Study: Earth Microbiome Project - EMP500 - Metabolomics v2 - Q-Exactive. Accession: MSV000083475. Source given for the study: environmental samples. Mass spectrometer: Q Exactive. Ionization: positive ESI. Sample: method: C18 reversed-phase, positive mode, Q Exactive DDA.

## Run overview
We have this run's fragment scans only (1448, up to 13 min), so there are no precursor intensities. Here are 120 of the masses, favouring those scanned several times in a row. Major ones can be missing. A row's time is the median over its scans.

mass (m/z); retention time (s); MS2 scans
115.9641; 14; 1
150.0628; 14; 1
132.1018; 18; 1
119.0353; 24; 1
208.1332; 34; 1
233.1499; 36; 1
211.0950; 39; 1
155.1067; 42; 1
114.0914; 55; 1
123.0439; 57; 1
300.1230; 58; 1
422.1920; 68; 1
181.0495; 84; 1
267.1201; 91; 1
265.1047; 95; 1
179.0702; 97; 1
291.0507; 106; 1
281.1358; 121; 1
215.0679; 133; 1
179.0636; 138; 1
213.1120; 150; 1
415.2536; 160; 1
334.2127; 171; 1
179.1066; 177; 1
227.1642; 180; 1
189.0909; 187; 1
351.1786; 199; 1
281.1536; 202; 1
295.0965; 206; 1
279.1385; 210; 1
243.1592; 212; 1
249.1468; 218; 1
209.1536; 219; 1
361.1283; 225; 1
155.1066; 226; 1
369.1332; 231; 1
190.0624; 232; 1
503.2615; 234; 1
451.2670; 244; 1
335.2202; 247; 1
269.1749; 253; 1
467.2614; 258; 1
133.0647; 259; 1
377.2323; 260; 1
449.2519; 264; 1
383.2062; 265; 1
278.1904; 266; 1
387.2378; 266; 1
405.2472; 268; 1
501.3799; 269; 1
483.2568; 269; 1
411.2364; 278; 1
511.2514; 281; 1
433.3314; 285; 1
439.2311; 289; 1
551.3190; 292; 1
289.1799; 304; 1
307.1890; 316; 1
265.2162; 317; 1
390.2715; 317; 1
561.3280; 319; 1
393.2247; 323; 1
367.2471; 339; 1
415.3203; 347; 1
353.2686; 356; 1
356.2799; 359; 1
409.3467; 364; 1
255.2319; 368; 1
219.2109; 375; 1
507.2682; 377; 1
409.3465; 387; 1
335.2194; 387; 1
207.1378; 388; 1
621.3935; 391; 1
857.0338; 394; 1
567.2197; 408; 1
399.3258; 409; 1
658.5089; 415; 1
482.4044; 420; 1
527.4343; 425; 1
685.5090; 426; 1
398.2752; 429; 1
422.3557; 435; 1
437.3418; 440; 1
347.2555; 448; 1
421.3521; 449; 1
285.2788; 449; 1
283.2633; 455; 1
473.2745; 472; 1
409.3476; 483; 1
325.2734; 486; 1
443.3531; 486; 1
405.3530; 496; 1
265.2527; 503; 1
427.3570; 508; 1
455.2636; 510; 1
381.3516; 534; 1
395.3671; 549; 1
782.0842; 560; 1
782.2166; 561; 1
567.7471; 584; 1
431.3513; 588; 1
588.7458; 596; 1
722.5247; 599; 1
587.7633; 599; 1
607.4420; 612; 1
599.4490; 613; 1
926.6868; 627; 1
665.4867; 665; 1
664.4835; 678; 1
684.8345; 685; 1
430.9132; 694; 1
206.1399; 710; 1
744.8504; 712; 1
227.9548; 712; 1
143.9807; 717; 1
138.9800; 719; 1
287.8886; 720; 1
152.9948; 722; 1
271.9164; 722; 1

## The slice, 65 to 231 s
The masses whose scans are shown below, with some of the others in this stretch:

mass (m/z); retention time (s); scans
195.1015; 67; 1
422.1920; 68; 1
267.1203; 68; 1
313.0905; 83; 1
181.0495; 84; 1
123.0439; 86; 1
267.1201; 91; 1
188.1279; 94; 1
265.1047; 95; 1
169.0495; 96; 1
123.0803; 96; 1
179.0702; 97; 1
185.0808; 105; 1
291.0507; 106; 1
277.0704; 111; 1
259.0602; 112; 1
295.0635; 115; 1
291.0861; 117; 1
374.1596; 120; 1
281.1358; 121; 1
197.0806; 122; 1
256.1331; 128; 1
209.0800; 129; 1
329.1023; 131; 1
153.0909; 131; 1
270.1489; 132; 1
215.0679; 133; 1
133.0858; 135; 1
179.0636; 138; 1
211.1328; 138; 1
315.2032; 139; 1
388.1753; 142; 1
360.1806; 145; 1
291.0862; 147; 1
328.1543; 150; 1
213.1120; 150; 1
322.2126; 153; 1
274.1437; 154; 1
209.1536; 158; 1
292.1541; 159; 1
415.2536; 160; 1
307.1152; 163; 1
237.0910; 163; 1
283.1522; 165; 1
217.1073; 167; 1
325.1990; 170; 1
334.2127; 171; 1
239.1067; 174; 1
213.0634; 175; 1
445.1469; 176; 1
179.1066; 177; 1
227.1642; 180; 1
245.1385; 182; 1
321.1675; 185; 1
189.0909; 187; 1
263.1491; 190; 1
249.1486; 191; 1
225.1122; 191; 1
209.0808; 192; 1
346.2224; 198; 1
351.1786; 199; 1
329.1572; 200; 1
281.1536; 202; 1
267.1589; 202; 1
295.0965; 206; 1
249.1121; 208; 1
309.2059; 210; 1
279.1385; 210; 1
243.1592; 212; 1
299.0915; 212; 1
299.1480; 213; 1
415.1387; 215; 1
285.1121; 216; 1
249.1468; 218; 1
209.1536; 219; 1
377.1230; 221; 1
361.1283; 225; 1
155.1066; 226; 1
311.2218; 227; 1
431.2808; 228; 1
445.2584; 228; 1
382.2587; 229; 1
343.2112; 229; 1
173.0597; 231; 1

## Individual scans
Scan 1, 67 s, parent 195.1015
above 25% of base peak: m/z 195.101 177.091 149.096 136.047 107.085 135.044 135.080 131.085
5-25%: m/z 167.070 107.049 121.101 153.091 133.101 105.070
C11H15O3+; most likely C11H14O3 as [M+H]+. No structure assigned. Confidence 0.88.
Peaks:
  105.070 C8H9+ (C3H6O3 lost)
  107.049 C7H7O+ (C4H8O2 lost)
  107.085 C8H11+ (C3H4O3 lost)
  131.085 C10H11+ (CH2O2 + H2O lost)
  133.101 C10H13+ (CH2O3 lost)
  135.044 C8H7O2+ (C3H8O lost)
  135.080 C9H11O+ (C2H4O2 lost)
  149.096 C10H13O+ (CH2O2 lost)
  153.091 C9H13O2+ (C2H2O lost)
  167.070 C9H11O3+ (C2H4 lost)
  177.091 C11H13O2+ (H2O lost)
  195.101 C11H15O3+ precursor
Ranked candidates for C11H14O3 [M+H]+:
  Galiellalactone, CC1C=C2C(=O)OC3CCC(C1)C23O, p=0.19
  Dehydrololiolide, (R)-, CC1(C)CC(=O)CC2(C)OC(=O)C=C12, p=0.06
  4a,5-dimethyl-4,5,6,7-tetrahydroisochromene-1,3-dione, CC1CCC=C2C(=O)OC(=O)CC21C, p=0.04
  8-methyl-2-oxatricyclo[6.3.0.01,5]undecane-3,9-dione, CC12CCC3CC(=O)OC31CCC2=O, p=0.03
  not listed, p=0.68

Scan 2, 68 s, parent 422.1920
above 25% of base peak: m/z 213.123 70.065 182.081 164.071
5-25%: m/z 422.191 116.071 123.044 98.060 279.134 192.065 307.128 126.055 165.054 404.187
C20H28N3O7+; most likely C20H27N3O7 as [M+H]+. No structure assigned. Confidence 0.94.
Peaks:
  70.065 C4H8N+
  98.060 C5H8NO+
  116.071 C5H10NO2+
  123.044 C7H7O2+
  126.055 C6H8NO2+
  164.071 C9H10NO2+
  165.054 C9H9O3+
  182.081 C9H12NO3+
  192.065 C10H10NO3+
  213.123 C10H17N2O3+
  279.134 C14H19N2O4+ (C6H9NO3 lost)
  307.128 C15H19N2O5+ (C5H9NO2 lost)
  422.191 C20H28N3O7+ precursor

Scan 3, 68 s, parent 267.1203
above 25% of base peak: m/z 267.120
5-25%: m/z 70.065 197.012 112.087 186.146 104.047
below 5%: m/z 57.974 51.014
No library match. Formula: undetermined. Small ions: 112.087 C5H10N3+, 70.065 C4H8N+. Possible markers: 70.065 (proline immonium).

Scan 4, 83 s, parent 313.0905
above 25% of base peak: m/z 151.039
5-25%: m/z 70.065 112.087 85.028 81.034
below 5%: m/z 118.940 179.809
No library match. Ranked ion formulas (unconfirmed): C8H18N4O7P+ 0.26. Small ions: 112.087 C5H10N3+, 85.028 C4H5O2+, 81.034 C5H5O+, 70.065 C4H8N+. Possible markers: 70.065 (proline immonium).

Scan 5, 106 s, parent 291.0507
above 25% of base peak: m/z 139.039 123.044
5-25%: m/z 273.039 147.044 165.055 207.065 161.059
Level 4: C14H10O7 | [M+H]+.
Peaks:
  123.044 C7H7O2+ (C7H4O5 lost)
  139.039 C7H7O3+ (C7H4O4 lost)
  147.044 C9H7O2+ (C5H4O5 lost)
  161.059 C10H9O2+ (C4H2O5 lost)
  207.065 C11H11O4+ (C3O3 lost)
  273.039 C14H9O6+ (H2O lost)

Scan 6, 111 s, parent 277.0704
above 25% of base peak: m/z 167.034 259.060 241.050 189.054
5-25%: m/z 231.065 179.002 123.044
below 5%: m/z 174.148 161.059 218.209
C14H13O6+; most likely C14H12O6 as [M+H]+. No structure assigned. Confidence 0.95.
Peaks:
  123.044 C7H7O2+ (C7H6O4 lost)
  161.059 C10H9O2+ (C4H4O4 lost)
  167.034 C8H7O4+ (C6H6O2 lost)
  189.054 C11H9O3+ (C3H4O3 lost)
  231.065 C13H11O4+ (CH2O2 lost)
  241.050 C14H9O4+ (2 H2O lost)
  259.060 C14H11O5+ (H2O lost)

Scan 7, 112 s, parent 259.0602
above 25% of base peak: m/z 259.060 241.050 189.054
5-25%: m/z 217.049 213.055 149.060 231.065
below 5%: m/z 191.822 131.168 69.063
Appears at about the same time as scan 6, and the two masses fit one molecule, C14H12O6, as [M+H]+ there and [M+H-H2O]+ here. So this ion is probably C14H11O5+.
Peaks:
  189.054 C11H9O3+ (C3H2O2 lost)
  213.055 C13H9O3+ (CH2O2 lost)
  217.049 C12H9O4+ (C2H2O lost)
  231.065 C13H11O4+ (CO lost)
  241.050 C14H9O4+ (H2O lost)
  259.060 C14H11O5+ precursor

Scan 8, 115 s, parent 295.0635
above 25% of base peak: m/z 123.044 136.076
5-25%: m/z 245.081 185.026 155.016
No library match. Formula: undetermined. Small ions: 123.044 C7H7O2+.

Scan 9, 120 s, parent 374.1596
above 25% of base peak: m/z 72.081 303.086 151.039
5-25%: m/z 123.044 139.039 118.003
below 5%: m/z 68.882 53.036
C20H24NO6+; most likely C20H23NO6 as [M+H]+. No structure assigned. Confidence 0.98.
Peaks:
  72.081 C4H10N+
  123.044 C7H7O2+
  139.039 C7H7O3+
  151.039 C8H7O3+
  303.086 C16H15O6+ (C4H9N lost)

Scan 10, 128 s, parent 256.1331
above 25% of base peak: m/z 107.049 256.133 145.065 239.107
Composition C16H18NO2+; not identified further. Confidence 1.00.
Peaks:
  107.049 C7H7O+ (C9H11NO lost)
  145.065 C10H9O+ (C6H9NO lost)
  239.107 C16H15O2+ (NH3 lost)
  256.133 C16H18NO2+ precursor

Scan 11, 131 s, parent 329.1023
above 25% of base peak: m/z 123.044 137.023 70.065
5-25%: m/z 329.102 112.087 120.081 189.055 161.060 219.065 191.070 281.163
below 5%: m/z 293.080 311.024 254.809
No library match. Formula: undetermined. Small ions: 123.044 C7H7O2+, 120.081 C8H10N+, 112.087 C5H10N3+, 70.065 C4H8N+. Possible markers: 70.065 (proline immonium).

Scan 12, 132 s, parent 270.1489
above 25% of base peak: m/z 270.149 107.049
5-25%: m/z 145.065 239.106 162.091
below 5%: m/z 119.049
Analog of Armepavine (COc1cc2c(cc1OC)C(Cc1ccc(O)cc1)N(C)CC2); mass difference -44.0262, -C2H4O. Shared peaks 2, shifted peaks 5. Formula C17H19NO2, [M+H]+. The link is tentative.
Peaks:
  107.049 C7H7O+ (C10H13NO lost)
  119.049 C8H7O+ (C9H13NO lost)
  145.065 C10H9O+ (C7H11NO lost)
  162.091 C10H12NO+ (C7H8O lost)
  239.106 C16H15O2+ (CH5N lost)
  270.149 C17H20NO2+ precursor

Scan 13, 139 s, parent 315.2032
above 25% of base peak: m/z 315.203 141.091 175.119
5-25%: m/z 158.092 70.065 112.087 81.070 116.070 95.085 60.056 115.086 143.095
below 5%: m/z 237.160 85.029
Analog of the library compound (CCCC=CC(=O)NC(CCCNC(=N)N)C(=O)O); mass difference +44.0262, +C2H4O. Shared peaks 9, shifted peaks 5. Ion C14H27N4O4+, neutral C14H26N4O4. The formula is firmer than the structure.
Peaks:
  70.065 C4H8N+
  112.087 C5H10N3+
  115.086 C5H11N2O+
  116.070 C5H10NO2+ (C9H17N3O2 lost)
  141.091 C8H13O2+ (C6H14N4O2 lost)
  158.092 C6H12N3O2+ (C8H15NO2 lost)
  175.119 C6H15N4O2+ (C8H12O2 lost)
  237.160 C13H21N2O2+ (CH6N2O2 lost)
  315.203 C14H27N4O4+ precursor

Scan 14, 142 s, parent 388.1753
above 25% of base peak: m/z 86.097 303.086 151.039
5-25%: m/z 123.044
Composition C21H26NO6+; not identified further. Confidence 0.99.
Peaks:
  86.097 C5H12N+
  123.044 C7H7O2+
  151.039 C8H7O3+
  303.086 C16H15O6+ (C5H11N lost)

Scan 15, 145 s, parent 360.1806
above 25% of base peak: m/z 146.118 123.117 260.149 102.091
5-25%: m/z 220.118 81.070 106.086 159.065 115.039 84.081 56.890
Best ion formula, uncertain: C20H26NO5+. Confidence 0.79.
Peaks:
  81.070 C6H9+
  84.081 C5H10N+
  102.091 C5H12NO+
  106.086 C4H12NO2+
  115.039 C5H7O3+
  123.117 C9H15+
  146.118 C7H16NO2+
  159.065 C7H11O4+
  220.118 C9H18NO5+ (C11H8 lost)
  260.149 C12H22NO5+ (C8H4 lost)

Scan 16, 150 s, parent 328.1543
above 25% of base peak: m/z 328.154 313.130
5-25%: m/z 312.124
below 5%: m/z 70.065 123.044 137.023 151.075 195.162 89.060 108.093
Composition C19H22NO4+; not identified further. Confidence 1.00.
Peaks:
  70.065 C4H8N+
  123.044 C7H7O2+
  137.023 C7H5O3+ (C12H17NO lost)
  151.075 C9H11O2+ (C10H11NO2 lost)
  313.130 C18H19NO4+•
  328.154 C19H22NO4+ precursor

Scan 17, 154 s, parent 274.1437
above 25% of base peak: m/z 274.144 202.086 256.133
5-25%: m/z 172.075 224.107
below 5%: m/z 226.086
C16H20NO3+; most likely C16H19NO3 as [M+H]+. No structure assigned. Confidence 0.82. Class: Quinolines and derivatives.
Peaks:
  172.075 C11H10NO+ (C5H10O2 lost)
  202.086 C12H12NO2+ (C4H8O lost)
  224.107 C15H14NO+
  226.086 C14H12NO2+
  256.133 C16H18NO2+ (H2O lost)
  274.144 C16H20NO3+ precursor
Ranked candidates:
  Edulinine, COc1c(CC(O)C(C)(C)O)c(=O)n(C)c2ccccc12 as [M+H-H2O]+, p=0.08
  Orijanone, COc1c(CC(=O)C(C)C)c(=O)n(C)c2ccccc12 as [M+H]+, p=0.07
  COc1c2c(nc3c(C)cccc13)OC(C(C)(C)O)C2 as [M+H]+ (in silico), p=0.04
  COc1c(CC2OC2(C)C)c(=O)n(C)c2ccccc12 as [M+H]+, p=0.04
  not listed, p=0.77

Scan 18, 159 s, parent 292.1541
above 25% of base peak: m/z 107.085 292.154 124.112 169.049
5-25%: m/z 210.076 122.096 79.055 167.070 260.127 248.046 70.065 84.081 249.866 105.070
Composition C16H22NO4+; not identified further. Confidence 0.99.
Peaks:
  70.065 C4H8N+
  79.055 C6H7+
  84.081 C5H10N+
  105.070 C8H9+ (C8H13NO4 lost)
  107.085 C8H11+ (C8H11NO4 lost)
  122.096 C8H12N+ (C8H10O4 lost)
  124.112 C8H14N+ (C8H8O4 lost)
  167.070 C9H11O3+ (C7H11NO lost)
  169.049 C8H9O4+ (C8H13N lost)
  210.076 C10H12NO4+ (C6H10 lost)
  292.154 C16H22NO4+ precursor

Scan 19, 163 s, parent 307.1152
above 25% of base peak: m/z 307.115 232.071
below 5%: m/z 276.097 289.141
C14H20NaO6+; most likely C14H20O6 as [M+Na]+. No structure assigned. Confidence 0.98.
Peaks:
  232.071 C11H13NaO4+•
  307.115 C14H20NaO6+ precursor
Ranked candidates for C14H20O6 [M+Na]+:
  COc1cc(C=CCO)cc(OC)c1OC(CO)CO, p=0.48
  not listed, p=0.52

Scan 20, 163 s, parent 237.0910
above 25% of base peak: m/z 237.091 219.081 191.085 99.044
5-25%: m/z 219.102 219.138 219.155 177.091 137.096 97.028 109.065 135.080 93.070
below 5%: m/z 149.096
Composition C16H13O2+; not identified further. Confidence 1.00.
Peaks:
  97.028 C5H5O2+ (C11H8 lost)
  99.044 C5H7O2+ (C11H6 lost)
  191.085 C15H11+ (CH2O2 lost)
  219.081 C16H11O+ (H2O lost)
  237.091 C16H13O2+ precursor

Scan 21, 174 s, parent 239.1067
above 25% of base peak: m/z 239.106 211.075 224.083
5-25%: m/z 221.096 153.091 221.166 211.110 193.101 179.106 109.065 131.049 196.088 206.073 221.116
Composition C16H15O2+; not identified further. Confidence 1.00.
Peaks:
  109.065 C7H9O+ (C9H6O lost)
  131.049 C9H7O+ (C7H8O lost)
  193.101 C15H13+ (CH2O2 lost)
  196.088 C14H12O+•
  206.073 C15H10O+•
  211.075 C14H11O2+ (C2H4 lost)
  221.096 C16H13O+ (H2O lost)
  224.083 C15H12O2+•
  239.106 C16H15O2+ precursor

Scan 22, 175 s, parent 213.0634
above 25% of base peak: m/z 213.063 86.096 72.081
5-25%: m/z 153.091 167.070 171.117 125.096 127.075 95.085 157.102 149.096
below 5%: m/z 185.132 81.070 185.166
Composition C10H10N2NaO2+; not identified further. This ion alone may not settle the call.

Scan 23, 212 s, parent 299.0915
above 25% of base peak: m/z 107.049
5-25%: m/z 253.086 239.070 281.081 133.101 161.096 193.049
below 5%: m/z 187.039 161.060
Composition C17H15O5+; not identified further. Confidence 1.00.
Peaks:
  107.049 C7H7O+ (C10H8O4 lost)
  161.060 C10H9O2+ (C7H6O3 lost)
  187.039 C11H7O3+ (C6H8O2 lost)
  193.049 C10H9O4+ (C7H6O lost)
  239.070 C15H11O3+ (C2H4O2 lost)
  253.086 C16H13O3+ (CH2O2 lost)
  281.081 C17H13O4+ (H2O lost)

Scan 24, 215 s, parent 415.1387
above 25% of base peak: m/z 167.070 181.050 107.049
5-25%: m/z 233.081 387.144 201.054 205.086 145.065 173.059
Composition C22H23O8+; not identified further. Confidence 0.99.
Peaks:
  107.049 C7H7O+
  145.065 C10H9O+
  167.070 C9H11O3+
  173.059 C11H9O2+
  181.050 C9H9O4+
  201.054 C12H9O3+
  205.086 C12H13O3+
  233.081 C13H13O4+ (C9H10O4 lost)
  387.144 C21H23O7+ (CO lost)
Ranked candidates:
  COc1cc(C=C(C=O)C(C=O)=Cc2cc(OC)c(O)c(OC)c2)cc(OC)c1O as [M+H]+, p=0.19
  C=C(C(=O)c1cc(OC)c(O)c(OC)c1)C(CO)C(=O)c1cc(OC)c(O)c(OC)c1 as [M+H-H2O]+, p=0.07
  COc1cc(C2OC(=O)C3C(c4cc(OC)c(O)c(OC)c4)OCC23)cc(OC)c1O as [M+H-H2O]+ (in silico), p=0.04
  not listed, p=0.70

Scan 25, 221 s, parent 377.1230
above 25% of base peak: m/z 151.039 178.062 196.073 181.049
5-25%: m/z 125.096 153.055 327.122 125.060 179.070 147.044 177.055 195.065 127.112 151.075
C19H21O8+; most likely C19H20O8 as [M+H]+. No structure assigned. Confidence 0.84.
Peaks:
  125.060 C7H9O2+
  125.096 C8H13O+
  127.112 C8H15O+
  147.044 C9H7O2+
  151.039 C8H7O3+
  151.075 C9H11O2+
  153.055 C8H9O3+
  177.055 C10H9O3+
  178.062 C10H10O3+•
  179.070 C10H11O3+ (C9H10O5 lost)
  181.049 C9H9O4+ (C10H12O4 lost)
  195.065 C10H11O4+ (C9H10O4 lost)
  196.073 C10H12O4+•

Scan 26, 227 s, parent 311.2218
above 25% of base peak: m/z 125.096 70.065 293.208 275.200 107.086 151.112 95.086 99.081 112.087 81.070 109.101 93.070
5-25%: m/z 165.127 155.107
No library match. Formula: undetermined. Losses from the precursor: 2 H2O to 275.200. Small ions: 165.127 C11H17O+, 155.107 C9H15O2+, 151.112 C10H15O+, 125.096 C8H13O+, 112.087 C5H10N3+, 109.101 C8H13+, 107.086 C8H11+, 99.081 C6H11O+, 95.086 C7H11+, 93.070 C7H9+, 81.070 C6H9+, 70.065 C4H8N+. Possible markers: 70.065 (proline immonium).

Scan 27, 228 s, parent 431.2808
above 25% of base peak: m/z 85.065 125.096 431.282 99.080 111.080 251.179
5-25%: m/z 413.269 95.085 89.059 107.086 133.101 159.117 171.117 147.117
Best ion formula, uncertain: C26H39O5+. This scan alone may not settle the call. Confidence 0.81.
Peaks:
  85.065 C5H9O+
  95.085 C7H11+
  99.080 C6H11O+
  107.086 C8H11+
  111.080 C7H11O+
  125.096 C8H13O+
  133.101 C10H13+
  147.117 C11H15+
  159.117 C12H15+
  171.117 C13H15+
  251.179 C19H23+ (C7H16O5 lost)
  413.269 C26H37O4+ (H2O lost)
  431.282 C26H39O5+ precursor

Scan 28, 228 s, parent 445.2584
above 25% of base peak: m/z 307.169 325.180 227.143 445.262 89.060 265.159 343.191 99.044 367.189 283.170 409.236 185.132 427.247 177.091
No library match. Ranked ion formulas (unconfirmed): C26H37O6+ 0.95. If C26H37O6+: fragment formulas: 427.247 C26H35O5+, 409.236 C26H33O4+, 367.189 C23H27O4+, 343.191 C21H27O4+, 325.180 C21H25O3+, 283.170 C19H23O2+, 265.159 C19H21O+, 227.143 C16H19O+, 185.132 C14H17+, 177.091 C11H13O2+, 99.044 C5H7O2+. Losses from the precursor: H2O to 427.247.

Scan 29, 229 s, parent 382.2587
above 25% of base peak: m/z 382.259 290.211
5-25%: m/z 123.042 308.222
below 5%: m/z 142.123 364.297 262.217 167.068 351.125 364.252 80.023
Composition C21H36NO5+; not identified further. This scan alone may not settle the call. Confidence 0.95.
Peaks:
  142.123 C8H16NO+
  262.217 C17H28NO+ (C4H8O4 lost)
  290.211 C18H28NO2+ (C3H8O3 lost)
  308.222 C18H30NO3+ (C3H6O2 lost)
  382.259 C21H36NO5+ precursor

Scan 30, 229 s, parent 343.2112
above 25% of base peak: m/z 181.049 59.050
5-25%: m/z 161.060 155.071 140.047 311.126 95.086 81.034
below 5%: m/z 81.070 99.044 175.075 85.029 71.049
Best ion formula, uncertain: C18H31O6+. This ion alone may not settle the call. Confidence 0.85.
Peaks:
  59.050 C3H7O+
  71.049 C4H7O+
  81.034 C5H5O+
  81.070 C6H9+
  85.029 C4H5O2+
  95.086 C7H11+
  99.044 C5H7O2+
  155.071 C8H11O3+ (C10H20O3 lost)
  161.060 C10H9O2+
  175.075 C11H11O2+
  181.049 C9H9O4+

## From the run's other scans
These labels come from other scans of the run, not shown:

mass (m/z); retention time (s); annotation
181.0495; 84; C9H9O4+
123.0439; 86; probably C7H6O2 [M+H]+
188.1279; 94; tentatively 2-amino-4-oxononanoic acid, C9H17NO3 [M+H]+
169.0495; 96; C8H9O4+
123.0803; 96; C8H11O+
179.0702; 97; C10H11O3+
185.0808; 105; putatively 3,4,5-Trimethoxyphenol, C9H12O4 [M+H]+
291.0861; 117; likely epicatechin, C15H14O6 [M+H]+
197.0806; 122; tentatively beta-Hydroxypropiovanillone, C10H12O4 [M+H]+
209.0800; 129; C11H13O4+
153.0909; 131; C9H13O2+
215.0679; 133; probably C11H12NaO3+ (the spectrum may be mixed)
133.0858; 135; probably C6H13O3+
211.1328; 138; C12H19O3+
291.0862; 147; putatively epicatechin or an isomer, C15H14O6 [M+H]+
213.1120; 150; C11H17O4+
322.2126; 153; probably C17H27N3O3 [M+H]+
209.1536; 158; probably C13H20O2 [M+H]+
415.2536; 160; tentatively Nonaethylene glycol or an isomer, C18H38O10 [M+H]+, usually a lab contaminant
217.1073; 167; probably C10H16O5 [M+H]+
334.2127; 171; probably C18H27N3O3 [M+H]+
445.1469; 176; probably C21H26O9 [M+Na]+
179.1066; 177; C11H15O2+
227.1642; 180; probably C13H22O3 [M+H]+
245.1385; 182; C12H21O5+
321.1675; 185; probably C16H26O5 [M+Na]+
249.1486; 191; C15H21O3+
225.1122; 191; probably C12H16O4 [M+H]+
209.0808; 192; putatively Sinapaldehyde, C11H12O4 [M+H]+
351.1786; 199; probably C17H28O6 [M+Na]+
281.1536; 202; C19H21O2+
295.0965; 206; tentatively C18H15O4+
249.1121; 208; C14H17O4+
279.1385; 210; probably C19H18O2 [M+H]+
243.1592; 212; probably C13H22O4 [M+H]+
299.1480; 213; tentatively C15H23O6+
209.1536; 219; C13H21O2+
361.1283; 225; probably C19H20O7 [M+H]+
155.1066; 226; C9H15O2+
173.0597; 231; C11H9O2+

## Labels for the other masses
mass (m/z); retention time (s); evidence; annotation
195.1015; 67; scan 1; probably C11H14O3 [M+H]+
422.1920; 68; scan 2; probably C20H27N3O7 [M+H]+
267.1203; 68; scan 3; unknown
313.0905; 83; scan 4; unknown
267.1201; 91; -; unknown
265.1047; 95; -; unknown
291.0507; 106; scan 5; probably C14H10O7 [M+H]+
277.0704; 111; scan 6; probably C14H12O6 [M+H]+
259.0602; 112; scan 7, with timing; probably [M+H-H2O]+ of the molecule that gives 277.0704 (C14H12O6)
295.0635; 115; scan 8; unknown
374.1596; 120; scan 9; probably C20H23NO6 [M+H]+
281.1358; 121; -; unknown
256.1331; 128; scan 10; C16H18NO2+
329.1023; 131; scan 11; unknown
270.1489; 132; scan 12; probably C17H19NO2 [M+H]+
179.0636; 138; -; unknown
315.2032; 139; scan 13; C14H27N4O4+
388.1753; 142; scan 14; C21H26NO6+
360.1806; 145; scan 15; tentatively C20H26NO5+
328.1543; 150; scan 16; C19H22NO4+
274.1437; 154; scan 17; probably C16H19NO3 [M+H]+
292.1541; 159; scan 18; C16H22NO4+
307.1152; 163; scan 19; probably C14H20O6 [M+Na]+
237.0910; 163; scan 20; C16H13O2+
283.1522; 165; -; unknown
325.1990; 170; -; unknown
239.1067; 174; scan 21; C16H15O2+
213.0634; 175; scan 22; probably C10H10N2NaO2+
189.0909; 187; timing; probably [M+H-2H2O]+ of the molecule that gives 225.1122 (C12H16O4)
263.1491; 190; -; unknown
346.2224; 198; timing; probably [M+NH4]+ of the molecule that gives 351.1786 (C17H28O6)
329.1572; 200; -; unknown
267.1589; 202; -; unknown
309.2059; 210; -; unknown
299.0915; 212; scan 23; C17H15O5+
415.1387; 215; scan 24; C22H23O8+
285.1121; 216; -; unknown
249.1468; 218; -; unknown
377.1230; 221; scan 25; probably C19H20O8 [M+H]+
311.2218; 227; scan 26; unknown
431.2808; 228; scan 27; tentatively C26H39O5+
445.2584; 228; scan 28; unknown
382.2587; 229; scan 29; probably C21H36NO5+
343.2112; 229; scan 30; tentatively C18H31O6+

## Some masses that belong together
- At 111 s, 2 masses probably come from one molecule, C14H12O6: 277.0704 [M+H]+ and 259.0602 [M+H-H2O]+.
- At 191 s, 2 masses probably come from one molecule, C12H16O4: 225.1122 [M+H]+ and 189.0909 [M+H-2H2O]+.
- At 199 s, 2 masses probably come from one molecule, C17H28O6: 351.1786 [M+Na]+ and 346.2224 [M+NH4]+.